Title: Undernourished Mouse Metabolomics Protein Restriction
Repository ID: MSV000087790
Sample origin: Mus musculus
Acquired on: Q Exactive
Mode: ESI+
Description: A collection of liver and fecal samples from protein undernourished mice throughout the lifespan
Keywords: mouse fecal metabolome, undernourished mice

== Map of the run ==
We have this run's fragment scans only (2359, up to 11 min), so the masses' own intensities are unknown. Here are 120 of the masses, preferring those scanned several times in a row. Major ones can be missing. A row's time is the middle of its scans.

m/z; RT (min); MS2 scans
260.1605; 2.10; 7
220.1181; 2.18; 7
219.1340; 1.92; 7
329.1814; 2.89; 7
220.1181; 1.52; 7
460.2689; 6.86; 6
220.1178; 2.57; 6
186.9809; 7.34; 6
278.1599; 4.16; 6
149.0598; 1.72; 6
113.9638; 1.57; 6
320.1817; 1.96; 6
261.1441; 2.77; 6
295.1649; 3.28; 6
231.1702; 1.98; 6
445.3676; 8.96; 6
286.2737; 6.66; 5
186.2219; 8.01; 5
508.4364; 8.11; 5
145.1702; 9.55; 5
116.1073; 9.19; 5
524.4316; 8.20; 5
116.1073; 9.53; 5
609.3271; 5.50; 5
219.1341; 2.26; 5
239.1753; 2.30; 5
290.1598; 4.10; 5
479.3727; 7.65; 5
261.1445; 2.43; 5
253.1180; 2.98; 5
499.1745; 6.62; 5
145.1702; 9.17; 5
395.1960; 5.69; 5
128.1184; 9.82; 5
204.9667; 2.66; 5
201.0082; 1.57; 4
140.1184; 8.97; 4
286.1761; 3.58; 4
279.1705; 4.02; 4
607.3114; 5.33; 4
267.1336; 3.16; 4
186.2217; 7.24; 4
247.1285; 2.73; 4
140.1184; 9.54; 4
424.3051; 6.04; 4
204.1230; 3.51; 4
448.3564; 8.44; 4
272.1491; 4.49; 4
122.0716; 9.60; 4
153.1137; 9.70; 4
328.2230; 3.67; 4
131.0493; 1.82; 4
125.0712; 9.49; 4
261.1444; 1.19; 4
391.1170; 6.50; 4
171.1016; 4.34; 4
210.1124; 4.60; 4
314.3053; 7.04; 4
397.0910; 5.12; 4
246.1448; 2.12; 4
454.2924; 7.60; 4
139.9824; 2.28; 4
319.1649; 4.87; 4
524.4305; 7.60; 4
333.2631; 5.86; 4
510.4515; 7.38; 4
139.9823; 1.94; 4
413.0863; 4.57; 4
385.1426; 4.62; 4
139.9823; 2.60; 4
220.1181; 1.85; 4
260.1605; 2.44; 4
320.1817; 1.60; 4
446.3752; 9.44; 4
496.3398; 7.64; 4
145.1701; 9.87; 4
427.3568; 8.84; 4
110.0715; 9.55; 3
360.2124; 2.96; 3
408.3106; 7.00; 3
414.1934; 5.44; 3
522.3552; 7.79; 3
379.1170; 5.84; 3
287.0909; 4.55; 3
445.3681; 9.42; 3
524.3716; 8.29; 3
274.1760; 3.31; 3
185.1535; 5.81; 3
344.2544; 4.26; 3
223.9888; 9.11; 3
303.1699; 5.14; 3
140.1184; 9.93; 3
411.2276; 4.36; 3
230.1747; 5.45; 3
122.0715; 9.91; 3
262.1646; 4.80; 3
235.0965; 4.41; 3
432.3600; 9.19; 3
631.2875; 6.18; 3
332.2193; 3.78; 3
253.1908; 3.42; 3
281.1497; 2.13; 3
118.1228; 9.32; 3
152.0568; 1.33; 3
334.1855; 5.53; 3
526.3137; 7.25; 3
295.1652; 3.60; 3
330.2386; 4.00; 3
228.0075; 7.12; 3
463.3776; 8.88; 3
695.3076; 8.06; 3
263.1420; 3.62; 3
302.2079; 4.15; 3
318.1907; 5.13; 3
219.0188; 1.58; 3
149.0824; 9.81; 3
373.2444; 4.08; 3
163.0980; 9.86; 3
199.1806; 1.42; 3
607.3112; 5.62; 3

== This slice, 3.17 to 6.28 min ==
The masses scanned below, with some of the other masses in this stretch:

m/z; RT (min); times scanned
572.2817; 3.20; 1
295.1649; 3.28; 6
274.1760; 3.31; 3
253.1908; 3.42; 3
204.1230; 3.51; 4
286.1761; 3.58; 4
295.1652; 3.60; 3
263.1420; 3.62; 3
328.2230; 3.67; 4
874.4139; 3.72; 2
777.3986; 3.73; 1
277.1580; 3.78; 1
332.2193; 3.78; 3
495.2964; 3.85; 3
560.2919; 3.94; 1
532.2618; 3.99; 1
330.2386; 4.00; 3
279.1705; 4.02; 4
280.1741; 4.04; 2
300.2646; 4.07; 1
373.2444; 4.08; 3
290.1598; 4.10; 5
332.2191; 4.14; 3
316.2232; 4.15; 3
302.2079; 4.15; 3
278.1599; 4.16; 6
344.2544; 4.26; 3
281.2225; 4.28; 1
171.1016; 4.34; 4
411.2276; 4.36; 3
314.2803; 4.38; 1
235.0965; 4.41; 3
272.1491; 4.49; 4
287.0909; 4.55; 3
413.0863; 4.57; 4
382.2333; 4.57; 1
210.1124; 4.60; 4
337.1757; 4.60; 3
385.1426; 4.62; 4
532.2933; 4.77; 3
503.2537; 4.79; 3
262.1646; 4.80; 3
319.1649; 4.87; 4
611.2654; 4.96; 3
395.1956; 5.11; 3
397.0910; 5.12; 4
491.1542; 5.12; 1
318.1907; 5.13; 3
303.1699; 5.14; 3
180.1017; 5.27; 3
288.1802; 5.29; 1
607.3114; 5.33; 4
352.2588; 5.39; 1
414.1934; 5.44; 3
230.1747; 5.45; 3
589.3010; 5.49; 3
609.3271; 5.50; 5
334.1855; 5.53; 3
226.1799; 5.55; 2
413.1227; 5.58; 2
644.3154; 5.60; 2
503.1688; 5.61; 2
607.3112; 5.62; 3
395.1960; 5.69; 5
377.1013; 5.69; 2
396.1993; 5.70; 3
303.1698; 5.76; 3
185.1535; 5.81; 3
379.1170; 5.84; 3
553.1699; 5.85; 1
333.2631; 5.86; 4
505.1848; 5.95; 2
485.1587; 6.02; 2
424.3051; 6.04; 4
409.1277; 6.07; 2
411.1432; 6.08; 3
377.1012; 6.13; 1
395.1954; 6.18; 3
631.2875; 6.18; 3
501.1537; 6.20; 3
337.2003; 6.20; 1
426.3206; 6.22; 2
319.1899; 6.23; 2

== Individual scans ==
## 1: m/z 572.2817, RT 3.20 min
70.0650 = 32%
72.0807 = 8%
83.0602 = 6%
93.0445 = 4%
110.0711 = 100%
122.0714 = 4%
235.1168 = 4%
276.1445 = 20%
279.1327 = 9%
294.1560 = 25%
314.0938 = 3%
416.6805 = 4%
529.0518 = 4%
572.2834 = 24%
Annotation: Likely formula C27H37N7O7 ([M+H]+, ion C27H38N7O7+). Confidence 1.00. Class: Polypeptides.
Possible structures for C27H37N7O7 [M+H]+ (probability): CC(C)C(NC(=O)CN)C(=O)NC(Cc1cnc[nH]1)C(=O)N1CCCC1C(=O)NC(Cc1ccc(O)cc1)C(=O)O (in silico) 0.22; other 0.78
Peak assignments: 70.0650 C4H8N+; 72.0807 C4H10N+; 83.0602 C4H7N2+; 93.0445 C5H5N2+; 110.0711 C5H8N3+; 279.1327 C14H19N2O4+; 294.1560 C13H20N5O3+; 572.2834 C27H38N7O7+ precursor

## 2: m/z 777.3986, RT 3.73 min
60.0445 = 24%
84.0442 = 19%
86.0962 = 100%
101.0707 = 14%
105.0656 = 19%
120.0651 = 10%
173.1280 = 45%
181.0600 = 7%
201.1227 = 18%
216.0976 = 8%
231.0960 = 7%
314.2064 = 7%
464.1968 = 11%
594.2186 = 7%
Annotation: Likely formula C32H56N8O14 ([M+H]+, ion C32H57N8O14+). Confidence 0.97. Class: Carboxylic acids and derivatives.
Peak assignments: 60.0445 C2H6NO+; 84.0442 C4H6NO+; 86.0962 C5H12N+; 101.0707 C4H9N2O+; 105.0656 C3H9N2O2+; 120.0651 C4H10NO3+; 173.1280 C8H17N2O2+; 181.0600 C8H9N2O3+; 201.1227 C9H17N2O3+; 216.0976 C8H14N3O4+; 314.2064 C15H28N3O4+

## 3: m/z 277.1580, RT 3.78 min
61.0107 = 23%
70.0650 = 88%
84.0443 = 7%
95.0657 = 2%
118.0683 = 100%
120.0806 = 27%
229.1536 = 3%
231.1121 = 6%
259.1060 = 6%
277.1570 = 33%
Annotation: Likely formula C12H24N2O3S ([M+H]+, ion C12H25N2O3S+). Confidence 0.98. Class: Carboxylic acids and derivatives.
Peak assignments: 61.0107 C2H5S+; 70.0650 C4H8N+; 84.0443 C4H6NO+; 118.0683 C5H12NS+; 120.0806 C8H10N+; 277.1570 C12H25N2O3S+ precursor

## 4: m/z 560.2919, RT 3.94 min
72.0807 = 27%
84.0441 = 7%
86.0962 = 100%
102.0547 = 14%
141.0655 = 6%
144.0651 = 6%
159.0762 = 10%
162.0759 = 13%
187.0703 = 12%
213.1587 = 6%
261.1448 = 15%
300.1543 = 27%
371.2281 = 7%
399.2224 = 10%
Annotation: Likely formula C24H41N5O10 ([M+H]+, ion C24H42N5O10+). Confidence 0.99. Class: Carboxylic acids and derivatives.
Peak assignments: 72.0807 C4H10N+; 84.0441 C4H6NO+; 86.0962 C5H12N+; 102.0547 C4H8NO2+; 141.0655 C6H9N2O2+; 144.0651 C6H10NO3+; 159.0762 C6H11N2O3+; 162.0759 C6H12NO4+; 187.0703 C7H11N2O4+; 213.1587 C11H21N2O2+; 261.1448 C11H21N2O5+; 300.1543 C13H22N3O5+

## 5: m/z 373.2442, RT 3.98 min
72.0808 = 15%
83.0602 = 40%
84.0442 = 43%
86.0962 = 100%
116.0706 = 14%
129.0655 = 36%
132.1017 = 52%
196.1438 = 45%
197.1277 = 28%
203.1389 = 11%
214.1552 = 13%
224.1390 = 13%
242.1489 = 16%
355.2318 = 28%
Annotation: Likely formula C17H32N4O5 ([M+H]+, ion C17H33N4O5+). Confidence 0.99.
Possible structures for C17H32N4O5 [M+H]+ (probability): Gln-Ile-Leu, CCC(C)C(NC(=O)C(N)CCC(N)=O)C(=O)NC(CC(C)C)C(=O)O 0.08; Gln-Leu-Ile, CCC(C)C(NC(=O)C(CC(C)C)NC(=O)C(N)CCC(N)=O)C(=O)O 0.05; Gln-Leu-Leu, CC(C)CC(NC(=O)C(CC(C)C)NC(=O)C(N)CCC(N)=O)C(=O)O 0.05; other 0.82
Peak assignments: 72.0808 C4H10N+; 83.0602 C4H7N2+; 84.0442 C4H6NO+; 86.0962 C5H12N+; 116.0706 C5H10NO2+; 129.0655 C5H9N2O2+; 132.1017 C6H14NO2+; 196.1438 C10H18N3O+; 197.1277 C10H17N2O2+; 203.1389 C9H19N2O3+; 214.1552 C10H20N3O2+; 224.1390 C11H18N3O2+; 242.1489 C11H20N3O3+; 355.2318 C17H31N4O4+ (H2O lost)

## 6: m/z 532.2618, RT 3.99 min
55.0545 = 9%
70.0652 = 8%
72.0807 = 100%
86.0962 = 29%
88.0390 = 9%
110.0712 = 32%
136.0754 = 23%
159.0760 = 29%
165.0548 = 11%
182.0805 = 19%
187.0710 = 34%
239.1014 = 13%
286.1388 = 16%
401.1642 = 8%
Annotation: Likely formula C22H37N5O10 ([M+H]+, ion C22H38N5O10+). Confidence 0.97. Class: Polypeptides.
Peak assignments: 55.0545 C4H7+; 70.0652 C4H8N+; 72.0807 C4H10N+; 86.0962 C5H12N+; 88.0390 C3H6NO2+; 110.0712 C5H8N3+; 136.0754 C8H10NO+; 159.0760 C6H11N2O3+; 165.0548 C9H9O3+; 182.0805 C9H12NO3+; 187.0710 C7H11N2O4+; 239.1014 C11H15N2O4+; 286.1388 C12H20N3O5+; 401.1642 C16H25N4O8+

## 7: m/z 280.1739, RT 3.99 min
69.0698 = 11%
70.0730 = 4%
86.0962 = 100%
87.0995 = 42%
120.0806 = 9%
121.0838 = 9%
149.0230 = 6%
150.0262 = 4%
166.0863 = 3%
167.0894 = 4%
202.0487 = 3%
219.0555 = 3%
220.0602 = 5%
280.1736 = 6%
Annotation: Best ion formula, uncertain: C15H23N2O3+. What was isolated is the M+1 isotope of that ion. Confidence 0.55.

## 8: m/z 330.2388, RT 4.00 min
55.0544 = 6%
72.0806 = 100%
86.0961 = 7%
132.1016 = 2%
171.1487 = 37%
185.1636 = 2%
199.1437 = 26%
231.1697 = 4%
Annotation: Likely formula C16H31N3O4 ([M+H]+, ion C16H32N3O4+). Confidence 0.99.
Possible structures for C16H31N3O4 [M+H]+ (probability): Val-Val-Leu, CC(C)CC(NC(=O)C(NC(=O)C(N)C(C)C)C(C)C)C(=O)O 0.29; Val-Val-Ile, CCC(C)C(NC(=O)C(NC(=O)C(N)C(C)C)C(C)C)C(=O)O 0.18; other 0.53
Peak assignments: 55.0544 C4H7+; 72.0806 C4H10N+; 86.0961 C5H12N+; 171.1487 C9H19N2O+; 199.1437 C10H19N2O2+

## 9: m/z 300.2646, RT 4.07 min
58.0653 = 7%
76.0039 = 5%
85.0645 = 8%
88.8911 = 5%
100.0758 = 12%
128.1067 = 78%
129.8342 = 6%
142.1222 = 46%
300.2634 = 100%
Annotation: The ion is C16H34N3O2+. Confidence 0.92.
Peak assignments: 58.0653 C3H8N+; 85.0645 C5H9O+; 100.0758 C5H10NO+; 128.1067 C7H14NO+; 142.1222 C8H16NO+; 300.2634 C16H34N3O2+ precursor

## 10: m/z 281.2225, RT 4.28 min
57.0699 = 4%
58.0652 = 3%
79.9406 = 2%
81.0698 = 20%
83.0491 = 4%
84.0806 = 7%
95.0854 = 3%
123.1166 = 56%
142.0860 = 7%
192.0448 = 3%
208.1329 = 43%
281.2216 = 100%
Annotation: Likely formula C16H28N2O2 ([M+H]+, ion C16H29N2O2+). Confidence 0.95.
Possible structures for C16H28N2O2 [M+H]+ (probability): CC(C)C1CC(=O)N(C2CC(C)(C)NC(C)(C)C2)C1=O 0.23; CCCC1CC(=O)N(C2CC(C)(C)NC(C)(C)C2)C1=O 0.08; other 0.69
Peak assignments: 57.0699 C4H9+; 58.0652 C3H8N+; 81.0698 C6H9+; 83.0491 C5H7O+; 84.0806 C5H10N+; 95.0854 C7H11+; 123.1166 C9H15+; 142.0860 C7H12NO2+; 208.1329 C12H18NO2+ (C4H11N lost); 281.2216 C16H29N2O2+ precursor

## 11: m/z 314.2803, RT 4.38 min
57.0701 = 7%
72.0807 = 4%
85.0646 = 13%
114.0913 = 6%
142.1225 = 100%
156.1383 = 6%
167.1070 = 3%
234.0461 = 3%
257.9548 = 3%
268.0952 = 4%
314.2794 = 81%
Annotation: Likely formula C17H35N3O2 ([M+H]+, ion C17H36N3O2+). Confidence 0.95.
Peak assignments: 57.0701 C4H9+; 85.0646 C5H9O+; 114.0913 C6H12NO+; 142.1225 C8H16NO+; 156.1383 C9H18NO+; 314.2794 C17H36N3O2+ precursor

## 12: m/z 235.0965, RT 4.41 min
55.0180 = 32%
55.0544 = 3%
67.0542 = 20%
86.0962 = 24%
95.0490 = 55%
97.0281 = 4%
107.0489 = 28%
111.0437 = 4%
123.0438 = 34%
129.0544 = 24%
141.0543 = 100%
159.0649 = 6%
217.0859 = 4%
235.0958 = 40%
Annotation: Formula only (level 4): ion C13H15O4+; adduct uncertain.
Peak assignments: 55.0180 C3H3O+; 67.0542 C5H7+; 95.0490 C6H7O+; 107.0489 C7H7O+; 111.0437 C6H7O2+; 123.0438 C7H7O2+; 129.0544 C6H9O3+; 141.0543 C7H9O3+ (C6H6O lost); 159.0649 C7H11O4+ (C6H4 lost); 235.0958 C13H15O4+ precursor

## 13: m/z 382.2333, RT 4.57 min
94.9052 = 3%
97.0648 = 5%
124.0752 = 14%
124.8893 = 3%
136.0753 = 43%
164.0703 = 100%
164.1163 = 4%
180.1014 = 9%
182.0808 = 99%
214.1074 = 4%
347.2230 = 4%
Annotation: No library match. Candidate ion formulas, none certain: C19H32N3O5+, score 0.78. If right, neutral C19H31N3O5, [M+H]+. Assuming C19H32N3O5+: peaks explained: 182.0808 C9H12NO3+, 180.1014 C10H14NO2+, 164.0703 C9H10NO2+, 136.0753 C8H10NO+, 124.0752 C7H10NO+, 97.0648 C6H9O+.

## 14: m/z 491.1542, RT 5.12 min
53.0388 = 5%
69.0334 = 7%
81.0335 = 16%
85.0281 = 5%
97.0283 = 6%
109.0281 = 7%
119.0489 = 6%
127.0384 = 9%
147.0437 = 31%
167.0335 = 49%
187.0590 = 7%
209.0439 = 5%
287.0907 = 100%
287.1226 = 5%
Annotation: The ion is C24H27O11+. Confidence 1.00. Class: Flavonoids.
Peak assignments: 53.0388 C4H5+; 69.0334 C4H5O+; 81.0335 C5H5O+; 85.0281 C4H5O2+; 97.0283 C5H5O2+; 109.0281 C6H5O2+; 119.0489 C8H7O+; 127.0384 C6H7O3+; 147.0437 C9H7O2+; 167.0335 C8H7O4+; 187.0590 C8H11O5+; 209.0439 C10H9O5+; 287.0907 C16H15O5+

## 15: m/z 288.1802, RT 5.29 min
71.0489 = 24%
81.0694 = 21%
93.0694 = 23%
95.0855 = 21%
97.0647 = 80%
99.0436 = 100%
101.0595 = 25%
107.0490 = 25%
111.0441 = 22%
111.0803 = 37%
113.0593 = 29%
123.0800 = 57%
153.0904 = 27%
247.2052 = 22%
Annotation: Likely formula C14H22O5 ([M+NH4]+, ion C14H26NO5+). Confidence 0.74.
Peak assignments: 71.0489 C4H7O+; 81.0694 C6H9+; 93.0694 C7H9+; 95.0855 C7H11+; 97.0647 C6H9O+; 99.0436 C5H7O2+; 101.0595 C5H9O2+; 107.0490 C7H7O+; 111.0441 C6H7O2+; 111.0803 C7H11O+; 113.0593 C6H9O2+; 123.0800 C8H11O+; 153.0904 C9H13O2+

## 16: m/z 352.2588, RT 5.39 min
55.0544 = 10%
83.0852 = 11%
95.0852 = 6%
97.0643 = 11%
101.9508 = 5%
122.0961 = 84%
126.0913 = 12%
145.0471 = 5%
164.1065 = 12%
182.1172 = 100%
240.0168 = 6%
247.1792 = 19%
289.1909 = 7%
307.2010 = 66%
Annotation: Best ion formula, uncertain: C19H34N3O3+. Confidence 0.82.
Peak assignments: 55.0544 C4H7+; 83.0852 C6H11+; 95.0852 C7H11+; 97.0643 C6H9O+; 122.0961 C8H12N+; 126.0913 C7H12NO+; 164.1065 C10H14NO+; 182.1172 C10H16NO2+; 247.1792 C15H23N2O+; 289.1909 C17H25N2O2+; 307.2010 C17H27N2O3+ (C2H7N lost)

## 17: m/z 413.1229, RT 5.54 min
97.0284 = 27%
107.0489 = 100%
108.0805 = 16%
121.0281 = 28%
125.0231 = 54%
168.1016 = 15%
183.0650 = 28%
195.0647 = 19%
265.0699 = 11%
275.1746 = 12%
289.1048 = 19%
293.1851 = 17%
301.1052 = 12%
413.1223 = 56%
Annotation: Likely formula C22H20O8 ([M+H]+, ion C22H21O8+). Confidence 0.92.
Peak assignments: 97.0284 C5H5O2+; 107.0489 C7H7O+; 121.0281 C7H5O2+; 125.0231 C6H5O3+; 183.0650 C9H11O4+; 195.0647 C10H11O4+; 265.0699 C13H13O6+; 301.1052 C17H17O5+; 413.1223 C22H21O8+ precursor

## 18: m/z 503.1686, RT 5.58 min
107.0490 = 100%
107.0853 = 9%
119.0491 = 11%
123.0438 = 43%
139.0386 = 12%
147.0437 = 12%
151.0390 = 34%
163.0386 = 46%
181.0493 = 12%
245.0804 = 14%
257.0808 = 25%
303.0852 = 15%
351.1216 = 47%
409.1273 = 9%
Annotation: Likely formula C29H26O8 ([M+H]+, ion C29H27O8+). Confidence 0.96. Class: Diarylheptanoids.
Peak assignments: 107.0490 C7H7O+; 107.0853 C8H11+; 119.0491 C8H7O+; 123.0438 C7H7O2+; 139.0386 C7H7O3+; 147.0437 C9H7O2+; 151.0390 C8H7O3+; 163.0386 C9H7O3+; 181.0493 C9H9O4+; 245.0804 C14H13O4+; 257.0808 C15H13O4+; 303.0852 C16H15O6+; 351.1216 C21H19O5+; 409.1273 C23H21O7+ (C6H6O lost)

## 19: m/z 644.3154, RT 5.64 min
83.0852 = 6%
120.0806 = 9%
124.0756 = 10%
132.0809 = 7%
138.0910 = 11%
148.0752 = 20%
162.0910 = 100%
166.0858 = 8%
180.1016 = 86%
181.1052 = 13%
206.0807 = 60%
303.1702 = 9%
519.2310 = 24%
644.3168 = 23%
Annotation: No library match. No confident formula. Small ions: 132.0809 C9H10N+, 124.0756 C7H10NO+, 120.0806 C8H10N+, 83.0852 C6H11+.

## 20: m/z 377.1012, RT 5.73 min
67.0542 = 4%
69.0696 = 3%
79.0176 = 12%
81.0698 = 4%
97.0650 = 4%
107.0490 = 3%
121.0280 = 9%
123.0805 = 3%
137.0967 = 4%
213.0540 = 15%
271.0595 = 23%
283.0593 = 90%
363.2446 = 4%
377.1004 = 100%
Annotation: Likely formula C22H16O6 ([M+H]+, ion C22H17O6+). Confidence 0.96.
Possible structures for C22H16O6 [M+H]+ (probability): O=c1cc(-c2ccc(O)cc2)oc2c(Cc3ccccc3O)c(O)cc(O)c12 (in silico) 0.08; O=c1cc(-c2ccc(O)cc2)oc2c(Cc3ccc(O)cc3)c(O)cc(O)c12 0.05; other 0.87
Peak assignments: 79.0176 C5H3O+; 81.0698 C6H9+; 97.0650 C6H9O+; 121.0280 C7H5O2+; 213.0540 C13H9O3+; 271.0595 C15H11O5+; 283.0593 C16H11O5+ (C6H6O lost); 377.1004 C22H17O6+ precursor

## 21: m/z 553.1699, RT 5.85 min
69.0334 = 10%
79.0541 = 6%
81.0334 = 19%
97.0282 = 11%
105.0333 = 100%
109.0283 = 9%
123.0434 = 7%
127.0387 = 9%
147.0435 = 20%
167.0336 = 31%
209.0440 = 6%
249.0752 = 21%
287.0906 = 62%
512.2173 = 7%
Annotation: Likely formula C29H28O11 ([M+H]+, ion C29H29O11+). Confidence 0.99. Class: Flavonoids.
Peak assignments: 69.0334 C4H5O+; 79.0541 C6H7+; 81.0334 C5H5O+; 97.0282 C5H5O2+; 105.0333 C7H5O+; 109.0283 C6H5O2+; 123.0434 C7H7O2+; 127.0387 C6H7O3+; 147.0435 C9H7O2+; 167.0336 C8H7O4+; 209.0440 C10H9O5+; 249.0752 C13H13O5+; 287.0906 C16H15O5+

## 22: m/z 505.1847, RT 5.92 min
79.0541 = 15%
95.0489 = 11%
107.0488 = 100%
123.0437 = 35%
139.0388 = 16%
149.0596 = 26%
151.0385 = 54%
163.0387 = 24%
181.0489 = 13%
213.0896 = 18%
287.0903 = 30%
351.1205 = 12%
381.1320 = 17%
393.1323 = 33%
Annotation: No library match. Candidate ion formulas, none certain: C29H29O8+, score 0.55. If right, neutral C29H28O8, [M+H]+. Assuming C29H29O8+: fragments: 393.1323 C23H21O6+, 381.1320 C22H21O6+, 351.1205 C21H19O5+, 287.0903 C16H15O5+, 213.0896 C14H13O2+, 181.0489 C9H9O4+, 163.0387 C9H7O3+, 151.0385 C8H7O3+, 149.0596 C9H9O2+, 139.0388 C7H7O3+, 123.0437 C7H7O2+, 107.0488 C7H7O+, 95.0489 C6H7O+, 79.0541 C6H7+.

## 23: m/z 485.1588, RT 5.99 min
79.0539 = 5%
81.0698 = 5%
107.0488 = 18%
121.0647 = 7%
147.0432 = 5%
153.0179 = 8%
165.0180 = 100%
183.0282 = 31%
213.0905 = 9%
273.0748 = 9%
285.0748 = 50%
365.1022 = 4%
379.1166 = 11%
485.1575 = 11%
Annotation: Best ion formula, uncertain: C29H25O7+. Confidence 0.54.
Peak assignments: 79.0539 C6H7+; 81.0698 C6H9+; 107.0488 C7H7O+; 121.0647 C8H9O+; 147.0432 C9H7O2+; 153.0179 C7H5O4+; 165.0180 C8H5O4+; 183.0282 C8H7O5+; 213.0905 C14H13O2+; 273.0748 C15H13O5+; 285.0748 C16H13O5+; 365.1022 C21H17O6+; 379.1166 C22H19O6+; 485.1575 C29H25O7+ precursor

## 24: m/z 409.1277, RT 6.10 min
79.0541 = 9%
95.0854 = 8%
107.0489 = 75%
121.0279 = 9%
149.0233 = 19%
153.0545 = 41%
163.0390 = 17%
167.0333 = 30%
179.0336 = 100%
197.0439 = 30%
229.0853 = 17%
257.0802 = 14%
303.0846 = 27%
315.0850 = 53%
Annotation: Likely formula C23H20O7 ([M+H]+, ion C23H21O7+). Confidence 0.98. Class: Diarylheptanoids.
Peak assignments: 79.0541 C6H7+; 95.0854 C7H11+; 107.0489 C7H7O+; 121.0279 C7H5O2+; 149.0233 C8H5O3+; 153.0545 C8H9O3+; 163.0390 C9H7O3+; 167.0333 C8H7O4+; 179.0336 C9H7O4+; 197.0439 C9H9O5+; 229.0853 C14H13O3+; 257.0802 C15H13O4+; 303.0846 C16H15O6+; 315.0850 C17H15O6+ (C6H6O lost)

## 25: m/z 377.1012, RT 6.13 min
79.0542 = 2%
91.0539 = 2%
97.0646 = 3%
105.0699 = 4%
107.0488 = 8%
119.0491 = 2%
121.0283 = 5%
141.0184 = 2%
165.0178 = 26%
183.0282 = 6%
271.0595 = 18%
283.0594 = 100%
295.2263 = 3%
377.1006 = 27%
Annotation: Likely formula C22H16O6 ([M+H]+, ion C22H17O6+). Confidence 0.99. Class: Diarylheptanoids.
Peak assignments: 107.0488 C7H7O+; 121.0283 C7H5O2+; 165.0178 C8H5O4+; 183.0282 C8H7O5+; 271.0595 C15H11O5+; 283.0594 C16H11O5+ (C6H6O lost); 377.1006 C22H17O6+ precursor

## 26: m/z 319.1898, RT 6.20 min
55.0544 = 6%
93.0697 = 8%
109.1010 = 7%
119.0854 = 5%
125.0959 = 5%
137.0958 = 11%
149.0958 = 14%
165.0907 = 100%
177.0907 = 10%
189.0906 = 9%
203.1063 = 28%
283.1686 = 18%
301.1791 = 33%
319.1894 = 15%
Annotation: The ion is C19H27O4+. Confidence 1.00.
Peak assignments: 55.0544 C4H7+; 93.0697 C7H9+; 109.1010 C8H13+; 119.0854 C9H11+; 125.0959 C8H13O+; 137.0958 C9H13O+; 149.0958 C10H13O+; 165.0907 C10H13O2+; 177.0907 C11H13O2+; 189.0906 C12H13O2+; 203.1063 C13H15O2+; 283.1686 C19H23O2+ (2 H2O lost); 301.1791 C19H25O3+ (H2O lost); 319.1894 C19H27O4+ precursor

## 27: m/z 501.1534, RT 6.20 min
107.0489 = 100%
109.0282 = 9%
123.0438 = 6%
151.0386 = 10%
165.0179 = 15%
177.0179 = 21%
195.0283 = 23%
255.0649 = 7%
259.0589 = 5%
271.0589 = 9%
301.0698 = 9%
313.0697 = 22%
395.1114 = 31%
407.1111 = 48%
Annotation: Likely formula C29H24O8 ([M+H]+, ion C29H25O8+). Confidence 0.92.
Possible structures for C29H24O8 [M+H]+ (probability): gericudranin D, O=C1c2c(O)c(Cc3ccc(O)cc3)c(O)c(Cc3ccc(O)cc3)c2OC(c2ccc(O)cc2)C1O 0.13; other 0.87
Peak assignments: 107.0489 C7H7O+; 109.0282 C6H5O2+; 123.0438 C7H7O2+; 151.0386 C8H7O3+; 165.0179 C8H5O4+; 177.0179 C9H5O4+; 195.0283 C9H7O5+; 255.0649 C15H11O4+; 259.0589 C14H11O5+; 271.0589 C15H11O5+; 301.0698 C16H13O6+; 313.0697 C17H13O6+; 395.1114 C22H19O7+; 407.1111 C23H19O7+ (C6H6O lost)

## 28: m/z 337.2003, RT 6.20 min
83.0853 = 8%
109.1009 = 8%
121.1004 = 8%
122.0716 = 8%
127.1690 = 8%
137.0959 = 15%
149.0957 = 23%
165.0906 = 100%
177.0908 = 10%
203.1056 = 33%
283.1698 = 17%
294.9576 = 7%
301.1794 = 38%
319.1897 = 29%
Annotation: The ion is C19H29O5+. Confidence 0.99.
Peak assignments: 83.0853 C6H11+; 109.1009 C8H13+; 121.1004 C9H13+; 137.0959 C9H13O+; 149.0957 C10H13O+; 165.0906 C10H13O2+; 177.0908 C11H13O2+; 203.1056 C13H15O2+; 283.1698 C19H23O2+ (3 H2O lost); 301.1794 C19H25O3+ (2 H2O lost); 319.1897 C19H27O4+ (H2O lost)

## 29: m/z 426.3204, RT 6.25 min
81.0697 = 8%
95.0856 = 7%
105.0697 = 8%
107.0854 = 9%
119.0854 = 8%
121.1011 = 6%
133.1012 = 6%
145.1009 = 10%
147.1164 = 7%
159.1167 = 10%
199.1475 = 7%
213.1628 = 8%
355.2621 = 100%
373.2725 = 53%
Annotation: cholic acid, C24H40O5, [M+NH4]+, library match (level 2). SMILES CC(CCC(=O)O)C1CCC2C3C(O)CC4CC(O)CCC4(C)C3CC(O)C12C Stereochemistry is not determined. Compound class: Lipids and lipid-like molecules > Steroids and steroid derivatives.
Peak assignments: 81.0697 C6H9+; 95.0856 C7H11+; 105.0697 C8H9+; 107.0854 C8H11+; 119.0854 C9H11+; 121.1011 C9H13+; 133.1012 C10H13+; 145.1009 C11H13+; 147.1164 C11H15+; 159.1167 C12H15+; 199.1475 C15H19+; 213.1628 C16H21+; 355.2621 C24H35O2+; 373.2725 C24H37O3+ (2 H2O + NH3 lost)

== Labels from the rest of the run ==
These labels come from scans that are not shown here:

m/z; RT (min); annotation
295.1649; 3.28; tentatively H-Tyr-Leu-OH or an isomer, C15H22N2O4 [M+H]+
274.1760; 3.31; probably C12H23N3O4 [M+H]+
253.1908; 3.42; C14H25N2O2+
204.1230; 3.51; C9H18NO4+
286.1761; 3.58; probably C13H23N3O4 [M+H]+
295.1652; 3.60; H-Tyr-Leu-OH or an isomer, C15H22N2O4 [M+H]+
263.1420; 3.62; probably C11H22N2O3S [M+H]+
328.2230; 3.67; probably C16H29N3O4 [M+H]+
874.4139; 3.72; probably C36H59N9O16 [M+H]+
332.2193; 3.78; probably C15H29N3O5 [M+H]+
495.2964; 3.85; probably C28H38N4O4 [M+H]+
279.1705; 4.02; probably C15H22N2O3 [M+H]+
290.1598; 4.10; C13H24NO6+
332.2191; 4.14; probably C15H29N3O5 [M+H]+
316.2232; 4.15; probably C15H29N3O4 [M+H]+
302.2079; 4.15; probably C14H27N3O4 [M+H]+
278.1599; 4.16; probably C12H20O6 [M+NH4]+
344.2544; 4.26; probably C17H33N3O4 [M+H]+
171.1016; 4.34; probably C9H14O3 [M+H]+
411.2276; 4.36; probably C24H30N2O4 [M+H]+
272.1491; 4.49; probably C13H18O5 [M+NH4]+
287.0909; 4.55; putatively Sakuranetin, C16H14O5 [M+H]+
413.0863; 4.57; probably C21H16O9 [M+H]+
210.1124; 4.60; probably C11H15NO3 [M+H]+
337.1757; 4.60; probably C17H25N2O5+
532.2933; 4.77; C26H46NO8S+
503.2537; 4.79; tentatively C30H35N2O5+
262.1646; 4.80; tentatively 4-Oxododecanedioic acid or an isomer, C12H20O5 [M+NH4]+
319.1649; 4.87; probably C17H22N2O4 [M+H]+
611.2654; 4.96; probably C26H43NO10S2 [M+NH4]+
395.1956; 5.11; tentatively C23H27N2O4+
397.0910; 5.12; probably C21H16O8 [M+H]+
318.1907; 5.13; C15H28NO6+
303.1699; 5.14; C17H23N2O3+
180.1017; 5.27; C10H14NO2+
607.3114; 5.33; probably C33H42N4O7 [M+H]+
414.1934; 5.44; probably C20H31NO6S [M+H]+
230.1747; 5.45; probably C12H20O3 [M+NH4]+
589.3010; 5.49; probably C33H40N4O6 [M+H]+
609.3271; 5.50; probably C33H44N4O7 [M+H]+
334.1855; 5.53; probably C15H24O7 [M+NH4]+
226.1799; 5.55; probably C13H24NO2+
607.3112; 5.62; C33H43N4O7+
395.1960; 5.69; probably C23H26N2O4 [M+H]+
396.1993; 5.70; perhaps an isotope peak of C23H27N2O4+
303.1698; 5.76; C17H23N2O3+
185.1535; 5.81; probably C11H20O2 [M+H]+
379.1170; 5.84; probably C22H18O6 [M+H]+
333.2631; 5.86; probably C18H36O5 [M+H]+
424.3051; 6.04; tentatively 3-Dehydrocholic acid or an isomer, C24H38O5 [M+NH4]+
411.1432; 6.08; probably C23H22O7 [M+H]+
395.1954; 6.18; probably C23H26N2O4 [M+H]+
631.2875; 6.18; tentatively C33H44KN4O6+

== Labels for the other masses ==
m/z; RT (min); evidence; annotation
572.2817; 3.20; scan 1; probably C27H37N7O7 [M+H]+
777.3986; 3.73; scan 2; probably C32H56N8O14 [M+H]+
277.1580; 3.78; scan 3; probably C12H24N2O3S [M+H]+
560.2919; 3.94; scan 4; probably C24H41N5O10 [M+H]+
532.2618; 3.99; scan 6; probably C22H37N5O10 [M+H]+
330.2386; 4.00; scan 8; probably C16H31N3O4 [M+H]+
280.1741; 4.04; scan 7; perhaps an isotope peak of C15H23N2O3+
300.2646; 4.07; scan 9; C16H34N3O2+
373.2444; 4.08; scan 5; probably C17H32N4O5 [M+H]+
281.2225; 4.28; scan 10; probably C16H28N2O2 [M+H]+
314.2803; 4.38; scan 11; probably C17H35N3O2 [M+H]+
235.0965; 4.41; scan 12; C13H15O4+
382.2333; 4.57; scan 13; unlabelled
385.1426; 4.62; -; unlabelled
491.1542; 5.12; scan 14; C24H27O11+
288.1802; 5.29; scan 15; probably C14H22O5 [M+NH4]+
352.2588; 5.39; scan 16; tentatively C19H34N3O3+
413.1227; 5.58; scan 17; probably C22H20O8 [M+H]+
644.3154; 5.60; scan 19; unlabelled
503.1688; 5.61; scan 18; probably C29H26O8 [M+H]+
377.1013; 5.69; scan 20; probably C22H16O6 [M+H]+
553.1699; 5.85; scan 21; probably C29H28O11 [M+H]+
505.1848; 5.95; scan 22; unlabelled
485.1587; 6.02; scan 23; tentatively C29H25O7+
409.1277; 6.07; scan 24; probably C23H20O7 [M+H]+
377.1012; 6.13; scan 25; probably C22H16O6 [M+H]+
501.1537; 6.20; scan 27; probably C29H24O8 [M+H]+
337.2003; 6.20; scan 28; C19H29O5+
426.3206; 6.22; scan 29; putatively cholic acid, C24H40O5 [M+NH4]+
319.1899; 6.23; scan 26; C19H27O4+